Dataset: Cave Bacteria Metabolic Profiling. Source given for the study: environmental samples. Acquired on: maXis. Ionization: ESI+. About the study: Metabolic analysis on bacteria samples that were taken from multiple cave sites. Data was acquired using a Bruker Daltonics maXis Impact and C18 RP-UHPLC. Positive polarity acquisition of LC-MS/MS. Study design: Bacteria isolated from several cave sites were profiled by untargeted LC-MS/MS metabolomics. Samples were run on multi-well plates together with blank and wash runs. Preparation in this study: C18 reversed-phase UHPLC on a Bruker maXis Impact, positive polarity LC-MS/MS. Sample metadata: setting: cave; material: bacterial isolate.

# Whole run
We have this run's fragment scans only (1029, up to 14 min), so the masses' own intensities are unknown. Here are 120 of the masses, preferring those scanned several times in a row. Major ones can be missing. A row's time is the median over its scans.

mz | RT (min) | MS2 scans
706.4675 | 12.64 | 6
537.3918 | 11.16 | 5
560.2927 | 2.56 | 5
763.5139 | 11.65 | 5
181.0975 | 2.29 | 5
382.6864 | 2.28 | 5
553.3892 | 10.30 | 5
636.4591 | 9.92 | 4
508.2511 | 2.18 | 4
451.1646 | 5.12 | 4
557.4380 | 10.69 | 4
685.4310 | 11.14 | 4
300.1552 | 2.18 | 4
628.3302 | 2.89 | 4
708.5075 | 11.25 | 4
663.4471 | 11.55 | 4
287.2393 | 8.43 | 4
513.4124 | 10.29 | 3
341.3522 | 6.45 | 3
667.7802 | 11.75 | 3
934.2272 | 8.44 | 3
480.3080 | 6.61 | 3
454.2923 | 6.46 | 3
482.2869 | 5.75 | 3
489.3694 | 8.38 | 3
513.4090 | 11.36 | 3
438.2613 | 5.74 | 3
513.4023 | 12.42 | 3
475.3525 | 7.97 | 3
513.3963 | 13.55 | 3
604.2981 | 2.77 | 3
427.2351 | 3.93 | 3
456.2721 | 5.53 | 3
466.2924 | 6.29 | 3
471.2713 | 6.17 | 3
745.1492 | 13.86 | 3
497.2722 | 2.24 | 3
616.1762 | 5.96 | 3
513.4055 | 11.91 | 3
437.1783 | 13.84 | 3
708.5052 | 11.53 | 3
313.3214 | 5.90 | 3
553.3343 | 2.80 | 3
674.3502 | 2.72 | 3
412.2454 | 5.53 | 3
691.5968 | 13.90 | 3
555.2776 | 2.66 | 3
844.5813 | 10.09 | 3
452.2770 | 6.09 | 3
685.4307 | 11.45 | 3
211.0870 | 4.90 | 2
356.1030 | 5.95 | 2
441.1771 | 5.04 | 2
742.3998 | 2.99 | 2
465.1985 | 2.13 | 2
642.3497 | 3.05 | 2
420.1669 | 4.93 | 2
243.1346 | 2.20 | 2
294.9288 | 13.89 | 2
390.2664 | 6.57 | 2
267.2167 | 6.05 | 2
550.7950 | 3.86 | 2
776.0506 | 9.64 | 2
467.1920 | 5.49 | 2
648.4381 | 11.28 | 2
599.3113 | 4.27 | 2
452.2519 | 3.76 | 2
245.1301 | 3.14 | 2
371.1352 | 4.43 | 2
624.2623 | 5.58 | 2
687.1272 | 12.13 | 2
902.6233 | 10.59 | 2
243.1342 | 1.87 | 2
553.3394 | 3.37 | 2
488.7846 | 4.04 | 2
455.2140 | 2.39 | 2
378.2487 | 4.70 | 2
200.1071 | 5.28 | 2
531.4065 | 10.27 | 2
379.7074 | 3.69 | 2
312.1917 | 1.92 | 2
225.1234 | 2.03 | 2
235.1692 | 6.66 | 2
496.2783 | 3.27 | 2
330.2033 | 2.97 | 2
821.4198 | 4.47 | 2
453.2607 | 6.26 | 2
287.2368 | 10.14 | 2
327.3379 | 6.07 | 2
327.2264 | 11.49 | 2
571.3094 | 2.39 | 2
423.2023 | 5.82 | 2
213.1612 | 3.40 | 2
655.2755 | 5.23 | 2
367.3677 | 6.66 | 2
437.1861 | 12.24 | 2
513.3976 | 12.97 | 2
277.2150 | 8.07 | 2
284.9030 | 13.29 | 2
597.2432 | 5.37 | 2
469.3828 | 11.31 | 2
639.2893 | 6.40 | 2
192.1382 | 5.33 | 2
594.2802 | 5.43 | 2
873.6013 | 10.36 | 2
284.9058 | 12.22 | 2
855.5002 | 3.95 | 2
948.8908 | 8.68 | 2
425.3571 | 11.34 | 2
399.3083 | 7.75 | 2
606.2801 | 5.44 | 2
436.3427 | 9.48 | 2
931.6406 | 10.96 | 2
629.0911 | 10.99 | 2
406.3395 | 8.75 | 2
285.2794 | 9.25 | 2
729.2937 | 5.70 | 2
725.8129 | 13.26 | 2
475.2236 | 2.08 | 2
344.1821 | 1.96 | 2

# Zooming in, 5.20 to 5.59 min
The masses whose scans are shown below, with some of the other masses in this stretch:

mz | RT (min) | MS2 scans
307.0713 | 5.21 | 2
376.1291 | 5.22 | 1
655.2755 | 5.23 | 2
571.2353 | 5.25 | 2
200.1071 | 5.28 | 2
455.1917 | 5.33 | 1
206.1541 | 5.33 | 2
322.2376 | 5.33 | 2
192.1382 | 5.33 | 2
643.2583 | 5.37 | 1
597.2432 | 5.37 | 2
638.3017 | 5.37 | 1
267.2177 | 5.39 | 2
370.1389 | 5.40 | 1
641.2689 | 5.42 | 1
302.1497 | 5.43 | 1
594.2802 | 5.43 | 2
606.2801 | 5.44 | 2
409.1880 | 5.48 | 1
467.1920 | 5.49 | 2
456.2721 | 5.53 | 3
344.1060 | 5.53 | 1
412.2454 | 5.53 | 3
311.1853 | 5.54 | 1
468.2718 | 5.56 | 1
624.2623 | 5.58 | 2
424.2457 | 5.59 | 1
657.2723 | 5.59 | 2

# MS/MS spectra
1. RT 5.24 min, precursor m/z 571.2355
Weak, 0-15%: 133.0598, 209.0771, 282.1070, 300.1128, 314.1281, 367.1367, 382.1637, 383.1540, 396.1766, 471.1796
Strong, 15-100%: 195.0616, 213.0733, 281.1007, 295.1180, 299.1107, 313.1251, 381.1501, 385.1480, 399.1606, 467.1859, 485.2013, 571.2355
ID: Ion formula probably C25H40NaO13+.
Ranked candidates for C25H40O13 [M+Na]+: CCC(O)C(=O)OC(CC)C(=O)OC(CC)C(=O)OC(CC)C(=O)OC(CC)C(=O)OC(CC)C(=O)OC (0.31); something else (0.69)
Peak assignments: 195.0616 C8H12NaO4+; 209.0771 C9H14NaO4+; 213.0733 C8H14NaO5+; 381.1501 C17H26NaO8+; 467.1859 C21H32NaO10+; 471.1796 C20H32NaO11+; 571.2355 C25H40NaO13+ (precursor)

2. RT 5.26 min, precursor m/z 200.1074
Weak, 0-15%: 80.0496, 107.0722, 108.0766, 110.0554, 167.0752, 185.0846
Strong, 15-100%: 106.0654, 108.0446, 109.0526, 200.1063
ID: [M+H]+ of C13H13NO; a weak lead is 3-(4-methylanilino)phenol, Cc1ccc(Nc2cccc(O)c2)cc1 or something close to it. Class: Benzene and substituted derivatives.
Peak assignments: 80.0496 C5H6N+; 106.0654 C7H8N+; 108.0446 C6H6NO+; 200.1063 C13H14NO+ (precursor)

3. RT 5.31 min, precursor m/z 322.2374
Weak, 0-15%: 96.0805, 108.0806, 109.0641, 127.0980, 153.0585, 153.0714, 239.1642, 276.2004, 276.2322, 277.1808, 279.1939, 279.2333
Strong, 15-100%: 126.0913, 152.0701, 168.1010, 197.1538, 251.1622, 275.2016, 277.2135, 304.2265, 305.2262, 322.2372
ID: Ion formula C19H32NO3+; adduct and structure open.
Peak assignments: 96.0805 C6H10N+; 108.0806 C7H10N+; 109.0641 C7H9O+; 126.0913 C7H12NO+; 152.0701 C8H10NO2+; 168.1010 C9H14NO2+; 197.1538 C12H21O2+; 239.1642 C14H23O3+; 251.1622 C15H23O3+; 275.2016 C18H27O2+; 276.2322 C18H30NO+; 277.1808 C17H25O3+; 277.2135 C18H29O2+; 279.1939 C17H27O3+; 279.2333 C18H31O2+; 304.2265 C19H30NO2+

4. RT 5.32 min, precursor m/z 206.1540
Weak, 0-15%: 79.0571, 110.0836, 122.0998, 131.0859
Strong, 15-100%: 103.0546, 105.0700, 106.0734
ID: Ion formula C13H20NO+; adduct and structure open. This scan alone may not settle the call.
Peak assignments: 103.0546 C8H7+; 105.0700 C8H9+

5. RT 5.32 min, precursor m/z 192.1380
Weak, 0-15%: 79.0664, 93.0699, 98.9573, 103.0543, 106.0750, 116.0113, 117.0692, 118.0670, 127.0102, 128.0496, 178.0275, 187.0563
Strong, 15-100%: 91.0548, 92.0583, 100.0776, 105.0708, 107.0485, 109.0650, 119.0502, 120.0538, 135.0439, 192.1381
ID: Likely formula C12H17NO ([M+H]+, ion C12H18NO+). Class: Benzene and substituted derivatives.
Ranked candidates for C12H17NO [M+H]+: DEET, CCN(CC)C(=O)c1cccc(C)c1 (0.26); something else (0.74)
Peak assignments: 91.0548 C7H7+; 93.0699 C7H9+; 100.0776 C5H10NO+; 103.0543 C8H7+; 105.0708 C8H9+; 107.0485 C7H7O+; 109.0650 C7H9O+; 117.0692 C9H9+; 118.0670 C8H8N+; 119.0502 C8H7O+; 192.1381 C12H18NO+ (precursor)

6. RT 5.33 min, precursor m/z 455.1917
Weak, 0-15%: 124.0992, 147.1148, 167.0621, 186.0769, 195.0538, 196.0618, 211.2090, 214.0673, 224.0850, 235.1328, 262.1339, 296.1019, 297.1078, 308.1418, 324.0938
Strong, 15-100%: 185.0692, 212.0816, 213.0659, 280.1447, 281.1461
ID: Ion formula probably C23H27N4O6+.
Peak assignments: 167.0621 C11H7N2+; 186.0769 C8H12NO4+; 195.0538 C12H7N2O+; 196.0618 C9H10NO4+; 212.0816 C12H10N3O+; 213.0659 C12H9N2O2+; 235.1328 C14H19O3+; 262.1339 C17H16N3+; 280.1447 C17H18N3O+; 296.1019 C16H14N3O3+; 308.1418 C18H18N3O2+

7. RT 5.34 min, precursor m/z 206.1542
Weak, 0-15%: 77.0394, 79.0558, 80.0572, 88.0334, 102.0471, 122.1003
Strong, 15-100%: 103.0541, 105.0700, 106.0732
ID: Ion formula C13H20NO+; adduct and structure open. This scan alone may not settle the call.
Peak assignments: 77.0394 C6H5+; 103.0541 C8H7+; 105.0700 C8H9+

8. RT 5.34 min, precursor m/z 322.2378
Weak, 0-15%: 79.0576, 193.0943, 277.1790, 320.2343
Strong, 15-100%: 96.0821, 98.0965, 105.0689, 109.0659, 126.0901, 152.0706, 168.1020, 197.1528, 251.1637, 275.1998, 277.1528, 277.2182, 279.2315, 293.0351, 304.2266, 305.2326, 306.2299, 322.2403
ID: Ion formula probably C19H32NO3+.
Peak assignments: 96.0821 C6H10N+; 98.0965 C6H12N+; 105.0689 C8H9+; 109.0659 C7H9O+; 126.0901 C7H12NO+; 152.0706 C8H10NO2+; 168.1020 C9H14NO2+; 197.1528 C12H21O2+; 251.1637 C15H23O3+; 275.1998 C18H27O2+; 277.1790 C17H25O3+; 277.2182 C18H29O2+; 279.2315 C18H31O2+; 304.2266 C19H30NO2+

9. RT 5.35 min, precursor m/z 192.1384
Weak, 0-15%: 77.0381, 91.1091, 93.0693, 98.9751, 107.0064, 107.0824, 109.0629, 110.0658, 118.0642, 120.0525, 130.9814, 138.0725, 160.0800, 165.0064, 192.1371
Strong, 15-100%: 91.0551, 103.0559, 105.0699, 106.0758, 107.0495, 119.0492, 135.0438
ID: [M+H]+ of C12H17NO; best candidate, uncertain: DEET, CCN(CC)C(=O)c1cccc(C)c1. Class: Benzene and substituted derivatives.
Ranked candidates for C12H17NO [M+H]+: DEET, CCN(CC)C(=O)c1cccc(C)c1 (0.58); something else (0.42)
Peak assignments: 77.0381 C6H5+; 91.0551 C7H7+; 93.0693 C7H9+; 103.0559 C8H7+; 105.0699 C8H9+; 107.0495 C7H7O+; 118.0642 C8H8N+; 119.0492 C8H7O+; 192.1371 C12H18NO+ (precursor)

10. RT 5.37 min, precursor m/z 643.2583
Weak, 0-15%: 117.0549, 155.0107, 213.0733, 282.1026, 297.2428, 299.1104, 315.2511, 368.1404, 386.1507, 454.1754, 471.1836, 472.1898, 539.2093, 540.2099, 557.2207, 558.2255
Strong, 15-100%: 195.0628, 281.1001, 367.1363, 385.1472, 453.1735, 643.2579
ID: Likely CC(O)CC(=O)OC(C)CC(=O)OC(C)CC(=O)OC(C)CC(=O)OC(C)CC(=O)OC(C)CC(=O)OC(C)CC(=O)O (C28H44O15, [M+Na]+).
Ranked candidates for C28H44O15 [M+Na]+: CC(O)CC(=O)OC(C)CC(=O)OC(C)CC(=O)OC(C)CC(=O)OC(C)CC(=O)OC(C)CC(=O)OC(C)CC(=O)O (0.78); something else (0.22)
Peak assignments: 117.0549 C5H9O3+; 195.0628 C8H12NaO4+; 213.0733 C8H14NaO5+; 315.2511 C18H35O4+; 643.2579 C28H44NaO15+ (precursor)

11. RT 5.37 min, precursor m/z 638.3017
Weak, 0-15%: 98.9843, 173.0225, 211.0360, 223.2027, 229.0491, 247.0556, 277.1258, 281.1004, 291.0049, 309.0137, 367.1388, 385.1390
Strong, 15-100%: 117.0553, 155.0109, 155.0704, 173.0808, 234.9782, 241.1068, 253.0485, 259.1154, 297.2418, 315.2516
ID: Elutes with scan 10, and the two masses fit one molecule, C28H44O15, as [M+Na]+ there and [M+NH4]+ here. Likely CC(O)CC(=O)OC(C)CC(=O)OC(C)CC(=O)OC(C)CC(=O)OC(C)CC(=O)OC(C)CC(=O)OC(C)CC(=O)O (C28H44O15, [M+NH4]+). Class: Carboxylic acids and derivatives. Another ion of the same compound would help confirm this.
Peak assignments: 117.0553 C5H9O3+; 155.0704 C8H11O3+; 173.0808 C8H13O4+; 229.0491 C13H9O4+; 241.1068 C12H17O5+; 253.0485 C15H9O4+; 259.1154 C12H19O6+; 281.1004 C14H17O6+; 297.2418 C18H33O3+; 315.2516 C18H35O4+

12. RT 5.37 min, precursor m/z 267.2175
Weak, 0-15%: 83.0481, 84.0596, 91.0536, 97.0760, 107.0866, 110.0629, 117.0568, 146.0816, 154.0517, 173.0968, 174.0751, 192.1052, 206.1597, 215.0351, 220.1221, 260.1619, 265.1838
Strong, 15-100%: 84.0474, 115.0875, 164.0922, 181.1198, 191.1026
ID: Small ions: 115.0875 C5H11N2O+, 107.0866 C8H11+. No formula scored well. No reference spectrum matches.

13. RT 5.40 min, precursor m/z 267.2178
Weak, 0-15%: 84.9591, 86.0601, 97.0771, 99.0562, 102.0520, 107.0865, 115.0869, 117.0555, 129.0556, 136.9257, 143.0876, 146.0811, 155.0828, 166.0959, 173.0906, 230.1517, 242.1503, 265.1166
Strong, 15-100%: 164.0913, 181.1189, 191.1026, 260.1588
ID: Small ions: 115.0869 C5H11N2O+, 107.0865 C8H11+, 99.0562 C4H7N2O+, 97.0771 C5H9N2+, 86.0601 C4H8NO+. No formula scored well. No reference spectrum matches.

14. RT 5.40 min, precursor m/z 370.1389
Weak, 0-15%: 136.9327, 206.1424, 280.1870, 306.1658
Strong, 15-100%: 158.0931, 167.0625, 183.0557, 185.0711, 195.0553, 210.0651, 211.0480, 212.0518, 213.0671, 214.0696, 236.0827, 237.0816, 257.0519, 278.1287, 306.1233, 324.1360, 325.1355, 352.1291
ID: Ion formula probably C19H20N3O5+.
Peak assignments: 158.0931 C6H12N3O2+; 183.0557 C11H7N2O+; 185.0711 C11H9N2O+; 195.0553 C12H7N2O+; 210.0651 C12H8N3O+; 213.0671 C12H9N2O2+; 214.0696 C9H12NO5+; 236.0827 C14H10N3O+; 278.1287 C17H16N3O+; 306.1233 C18H16N3O2+; 324.1360 C18H18N3O3+; 352.1291 C19H18N3O4+

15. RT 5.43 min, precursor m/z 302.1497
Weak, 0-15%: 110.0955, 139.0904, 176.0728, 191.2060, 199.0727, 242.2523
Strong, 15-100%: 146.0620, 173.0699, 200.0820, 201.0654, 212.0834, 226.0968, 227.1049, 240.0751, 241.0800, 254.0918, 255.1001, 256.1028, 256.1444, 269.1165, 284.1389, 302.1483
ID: Likely formula C16H19N3O3 ([M+H]+, ion C16H20N3O3+).
Peak assignments: 110.0955 C7H12N+; 146.0620 C9H8NO+; 173.0699 C10H9N2O+; 176.0728 C10H10NO2+; 200.0820 C11H10N3O+; 201.0654 C11H9N2O2+; 226.0968 C13H12N3O+; 227.1049 C15H15O2+; 240.0751 C13H10N3O2+; 254.0918 C14H12N3O2+; 256.1444 C15H18N3O+; 284.1389 C16H18N3O2+; 302.1483 C16H20N3O3+ (precursor)

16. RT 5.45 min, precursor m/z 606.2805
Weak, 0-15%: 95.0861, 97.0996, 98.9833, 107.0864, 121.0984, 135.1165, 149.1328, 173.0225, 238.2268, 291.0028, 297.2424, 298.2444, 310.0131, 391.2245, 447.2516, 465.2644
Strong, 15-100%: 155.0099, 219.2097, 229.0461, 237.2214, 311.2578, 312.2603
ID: Small ions: 107.0864 C8H11+, 97.0996 C7H13+, 95.0861 C7H11+. No formula scored well. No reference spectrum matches.

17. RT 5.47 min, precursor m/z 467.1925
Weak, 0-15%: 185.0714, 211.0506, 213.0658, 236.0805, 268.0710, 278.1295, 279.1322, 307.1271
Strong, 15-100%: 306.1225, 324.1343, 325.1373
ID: Likely formula C24H26N4O6 ([M+H]+, ion C24H27N4O6+). Class: Carboxylic acids and derivatives.
Ranked candidates for C24H26N4O6 [M+H]+: CC(C)CC(NC(=O)c1nc(C(=O)O)cc2c1[nH]c1ccccc12)C(=O)N1CCCC1C(=O)O (in silico) (0.12); something else (0.88)
Peak assignments: 185.0714 C11H9N2O+; 211.0506 C12H7N2O2+; 213.0658 C12H9N2O2+; 236.0805 C14H10N3O+; 278.1295 C17H16N3O+; 306.1225 C18H16N3O2+; 324.1343 C18H18N3O3+

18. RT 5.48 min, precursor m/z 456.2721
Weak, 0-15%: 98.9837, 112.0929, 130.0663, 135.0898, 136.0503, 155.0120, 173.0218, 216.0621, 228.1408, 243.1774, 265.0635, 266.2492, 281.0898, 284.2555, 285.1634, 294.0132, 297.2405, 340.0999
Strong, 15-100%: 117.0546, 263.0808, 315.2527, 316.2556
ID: Tentatively the lipid LPE 15:0;O (C20H42NO8P, [M+H]+). This scan alone may not settle the call.
Peak assignments: 98.9837 H4O4P+; 117.0546 C5H9O3+; 130.0663 C9H8N+; 216.0621 C5H15NO6P+; 228.1408 C15H18NO+; 243.1774 C17H23O+; 266.2492 C17H32NO+; 284.2555 C17H34NO2+; 297.2405 C18H33O3+; 315.2527 C18H35O4+

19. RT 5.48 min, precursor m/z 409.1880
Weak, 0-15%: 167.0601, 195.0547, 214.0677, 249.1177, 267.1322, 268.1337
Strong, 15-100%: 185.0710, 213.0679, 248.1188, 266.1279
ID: [M+H]+ of C22H24N4O4; a weak lead is CC(C)C(NC(=O)c1cc2c(cn1)[nH]c1ccccc12)C(=O)N1CCCC1C(=O)O or something close to it.
Peak assignments: 167.0601 C11H7N2+; 185.0710 C11H9N2O+; 195.0547 C12H7N2O+; 248.1188 C16H14N3+; 266.1279 C16H16N3O+

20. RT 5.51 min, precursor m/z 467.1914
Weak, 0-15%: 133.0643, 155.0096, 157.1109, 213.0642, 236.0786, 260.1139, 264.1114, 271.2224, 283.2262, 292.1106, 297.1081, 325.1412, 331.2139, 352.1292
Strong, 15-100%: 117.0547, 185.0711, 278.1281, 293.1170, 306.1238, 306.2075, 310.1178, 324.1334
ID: Likely formula C24H26N4O6 ([M+H]+, ion C24H27N4O6+). Class: Carboxylic acids and derivatives. This scan alone may not settle the call.
Ranked candidates for C24H26N4O6 [M+H]+: CC(C)CC(NC(=O)c1nc(C(=O)O)cc2c1[nH]c1ccccc12)C(=O)N1CCCC1C(=O)O (in silico) (0.11); something else (0.89)
Peak assignments: 117.0547 C5H9O3+; 133.0643 C9H9O+; 155.0096 C5H3N2O4+; 185.0711 C11H9N2O+; 260.1139 C11H18NO6+; 264.1114 C16H14N3O+; 278.1281 C17H16N3O+; 293.1170 C19H17O3+; 297.1081 C13H17N2O6+; 306.1238 C18H16N3O2+; 310.1178 C17H16N3O3+; 324.1334 C18H18N3O3+; 352.1292 C19H18N3O4+

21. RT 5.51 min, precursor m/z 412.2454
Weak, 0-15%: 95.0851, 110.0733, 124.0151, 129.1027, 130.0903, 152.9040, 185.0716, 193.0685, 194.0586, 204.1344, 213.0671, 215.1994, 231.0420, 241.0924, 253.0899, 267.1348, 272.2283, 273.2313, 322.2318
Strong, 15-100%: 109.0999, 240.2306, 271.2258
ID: Level 3: LPE 13:0 | C18H38NO7P | [M+H]+.
Peak assignments: 95.0851 C7H11+; 109.0999 C8H13+; 124.0151 C2H7NO3P+; 213.0671 C10H14O3P+; 215.1994 C13H27O2+; 240.2306 C15H30NO+; 267.1348 C11H24O5P+; 271.2258 C16H31O3+

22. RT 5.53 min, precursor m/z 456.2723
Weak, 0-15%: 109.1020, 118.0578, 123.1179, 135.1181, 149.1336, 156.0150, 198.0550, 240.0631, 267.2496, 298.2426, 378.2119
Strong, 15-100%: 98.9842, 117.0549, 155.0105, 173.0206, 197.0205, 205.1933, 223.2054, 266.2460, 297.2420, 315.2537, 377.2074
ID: Tentatively the lipid LPE 15:0;O (C20H42NO8P, [M+H]+).
Peak assignments: 98.9842 H4O4P+; 109.1020 C8H13+; 117.0549 C5H9O3+; 123.1179 C9H15+; 135.1181 C10H15+; 149.1336 C11H17+; 155.0105 C3H8O5P+; 173.0206 C3H10O6P+; 197.0205 C5H10O6P+; 205.1933 C15H25+; 223.2054 C15H27O+; 266.2460 C17H32NO+; 297.2420 C18H33O3+; 315.2537 C18H35O4+; 377.2074 C18H34O6P+

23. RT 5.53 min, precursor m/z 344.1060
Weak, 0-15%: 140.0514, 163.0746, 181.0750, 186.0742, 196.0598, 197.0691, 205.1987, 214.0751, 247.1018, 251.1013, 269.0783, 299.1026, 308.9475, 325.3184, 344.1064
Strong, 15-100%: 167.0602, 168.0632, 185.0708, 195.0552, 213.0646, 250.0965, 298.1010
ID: Precursor loses CH2O2 to 298.1010. Formula candidates: C13H18N3O8+ 0.14. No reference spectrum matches.

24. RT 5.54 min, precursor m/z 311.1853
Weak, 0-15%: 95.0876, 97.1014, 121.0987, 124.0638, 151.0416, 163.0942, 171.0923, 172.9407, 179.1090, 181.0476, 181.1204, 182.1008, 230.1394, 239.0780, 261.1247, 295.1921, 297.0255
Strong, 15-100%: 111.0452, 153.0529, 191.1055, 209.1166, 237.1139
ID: Ion formula probably C17H27O5+.
Peak assignments: 97.1014 C7H13+; 111.0452 C6H7O2+; 153.0529 C8H9O3+; 181.0476 C9H9O4+; 181.1204 C11H17O2+; 191.1055 C12H15O2+; 209.1166 C12H17O3+; 237.1139 C13H17O4+

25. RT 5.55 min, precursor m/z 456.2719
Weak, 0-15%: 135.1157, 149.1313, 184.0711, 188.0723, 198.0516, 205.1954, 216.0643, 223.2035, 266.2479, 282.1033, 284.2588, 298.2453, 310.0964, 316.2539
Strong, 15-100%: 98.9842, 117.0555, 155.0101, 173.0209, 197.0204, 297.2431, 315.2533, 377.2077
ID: Tentatively the lipid LPE 15:0;O (C20H42NO8P, [M+H]+).
Peak assignments: 98.9842 H4O4P+; 117.0555 C5H9O3+; 135.1157 C10H15+; 149.1313 C11H17+; 155.0101 C3H8O5P+; 173.0209 C3H10O6P+; 188.0723 C11H10NO2+; 197.0204 C5H10O6P+; 198.0516 C5H13NO5P+; 205.1954 C15H25+; 223.2035 C15H27O+; 266.2479 C17H32NO+; 284.2588 C17H34NO2+; 297.2431 C18H33O3+; 315.2533 C18H35O4+; 377.2077 C18H34O6P+

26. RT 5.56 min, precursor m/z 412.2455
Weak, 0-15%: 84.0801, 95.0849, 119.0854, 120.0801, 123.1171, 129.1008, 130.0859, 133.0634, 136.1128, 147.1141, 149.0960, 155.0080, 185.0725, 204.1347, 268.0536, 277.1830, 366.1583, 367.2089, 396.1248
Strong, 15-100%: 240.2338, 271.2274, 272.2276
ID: Lipid: LPE 13:0 (C18H38NO7P, [M+H]+).
Peak assignments: 84.0801 C5H10N+; 95.0849 C7H11+; 119.0854 C9H11+; 120.0801 C8H10N+; 123.1171 C9H15+; 130.0859 C6H12NO2+; 133.0634 C9H9O+; 136.1128 C9H14N+; 149.0960 C10H13O+; 240.2338 C15H30NO+; 271.2274 C16H31O3+; 277.1830 C17H25O3+

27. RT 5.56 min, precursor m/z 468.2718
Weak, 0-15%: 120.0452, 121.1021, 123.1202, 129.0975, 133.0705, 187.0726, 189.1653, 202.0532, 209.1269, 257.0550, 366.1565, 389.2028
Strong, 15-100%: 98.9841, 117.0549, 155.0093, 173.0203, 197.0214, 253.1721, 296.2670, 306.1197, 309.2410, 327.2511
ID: Ion formula probably C21H43NO8P+.
Peak assignments: 98.9841 H4O4P+; 117.0549 C5H9O3+; 120.0452 C7H6NO+; 121.1021 C9H13+; 155.0093 C3H8O5P+; 173.0203 C3H10O6P+; 187.0726 C5H16O5P+; 189.1653 C14H21+; 257.0550 C11H14O5P+; 309.2410 C19H33O3+; 327.2511 C19H35O4+

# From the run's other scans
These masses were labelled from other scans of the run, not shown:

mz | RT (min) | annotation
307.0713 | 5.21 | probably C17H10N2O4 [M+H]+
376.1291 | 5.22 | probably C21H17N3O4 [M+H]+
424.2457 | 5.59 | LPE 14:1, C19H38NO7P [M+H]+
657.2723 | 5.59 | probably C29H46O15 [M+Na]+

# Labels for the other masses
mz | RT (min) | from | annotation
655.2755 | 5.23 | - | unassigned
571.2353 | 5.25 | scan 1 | tentatively C25H40NaO13+
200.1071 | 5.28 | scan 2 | tentatively 3-(4-methylanilino)phenol or an isomer, C13H13NO [M+H]+
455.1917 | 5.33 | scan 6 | tentatively C23H27N4O6+
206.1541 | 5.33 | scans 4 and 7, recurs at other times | probably C13H20NO+ (perhaps background, or a peak's tail)
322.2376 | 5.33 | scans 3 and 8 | C19H32NO3+
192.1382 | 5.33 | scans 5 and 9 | tentatively DEET, C12H17NO [M+H]+
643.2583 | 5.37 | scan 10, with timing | probably [M+Na]+ of the molecule that gives 638.3017 (C28H44O15), usually a lab contaminant
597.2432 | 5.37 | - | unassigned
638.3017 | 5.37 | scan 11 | likely CC(O)CC(=O)OC(C)CC(=O)OC(C)CC(=O)OC(C)CC(=O)OC(C)CC(=O)OC(C)CC(=O)OC(C)CC(=O)O, C28H44O15 [M+NH4]+, usually a lab contaminant
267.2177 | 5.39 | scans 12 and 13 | unassigned
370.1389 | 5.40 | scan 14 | tentatively C19H20N3O5+
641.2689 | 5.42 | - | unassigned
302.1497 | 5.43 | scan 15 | probably C16H19N3O3 [M+H]+
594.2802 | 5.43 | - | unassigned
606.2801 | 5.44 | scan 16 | unassigned
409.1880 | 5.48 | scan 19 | tentatively CC(C)C(NC(=O)c1cc2c(cn1)[nH]c1ccccc12)C(=O)N1CCCC1C(=O)O or an isomer, C22H24N4O4 [M+H]+
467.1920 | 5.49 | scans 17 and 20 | probably C24H26N4O6 [M+H]+
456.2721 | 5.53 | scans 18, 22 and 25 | tentatively LPE 15:0;O, C20H42NO8P [M+H]+
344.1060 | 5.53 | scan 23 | unassigned
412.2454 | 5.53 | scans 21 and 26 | LPE 13:0, C18H38NO7P [M+H]+
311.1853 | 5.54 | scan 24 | tentatively C17H27O5+
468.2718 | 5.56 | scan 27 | tentatively C21H43NO8P+
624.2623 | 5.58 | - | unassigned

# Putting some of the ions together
- At 5.37 min, 2 masses probably come from one molecule, likely CC(O)CC(=O)OC(C)CC(=O)OC(C)CC(=O)OC(C)CC(=O)OC(C)CC(=O)OC(C)CC(=O)OC(C)CC(=O)O (C28H44O15), usually a lab contaminant: 638.3017 [M+NH4]+ and 643.2583 [M+Na]+.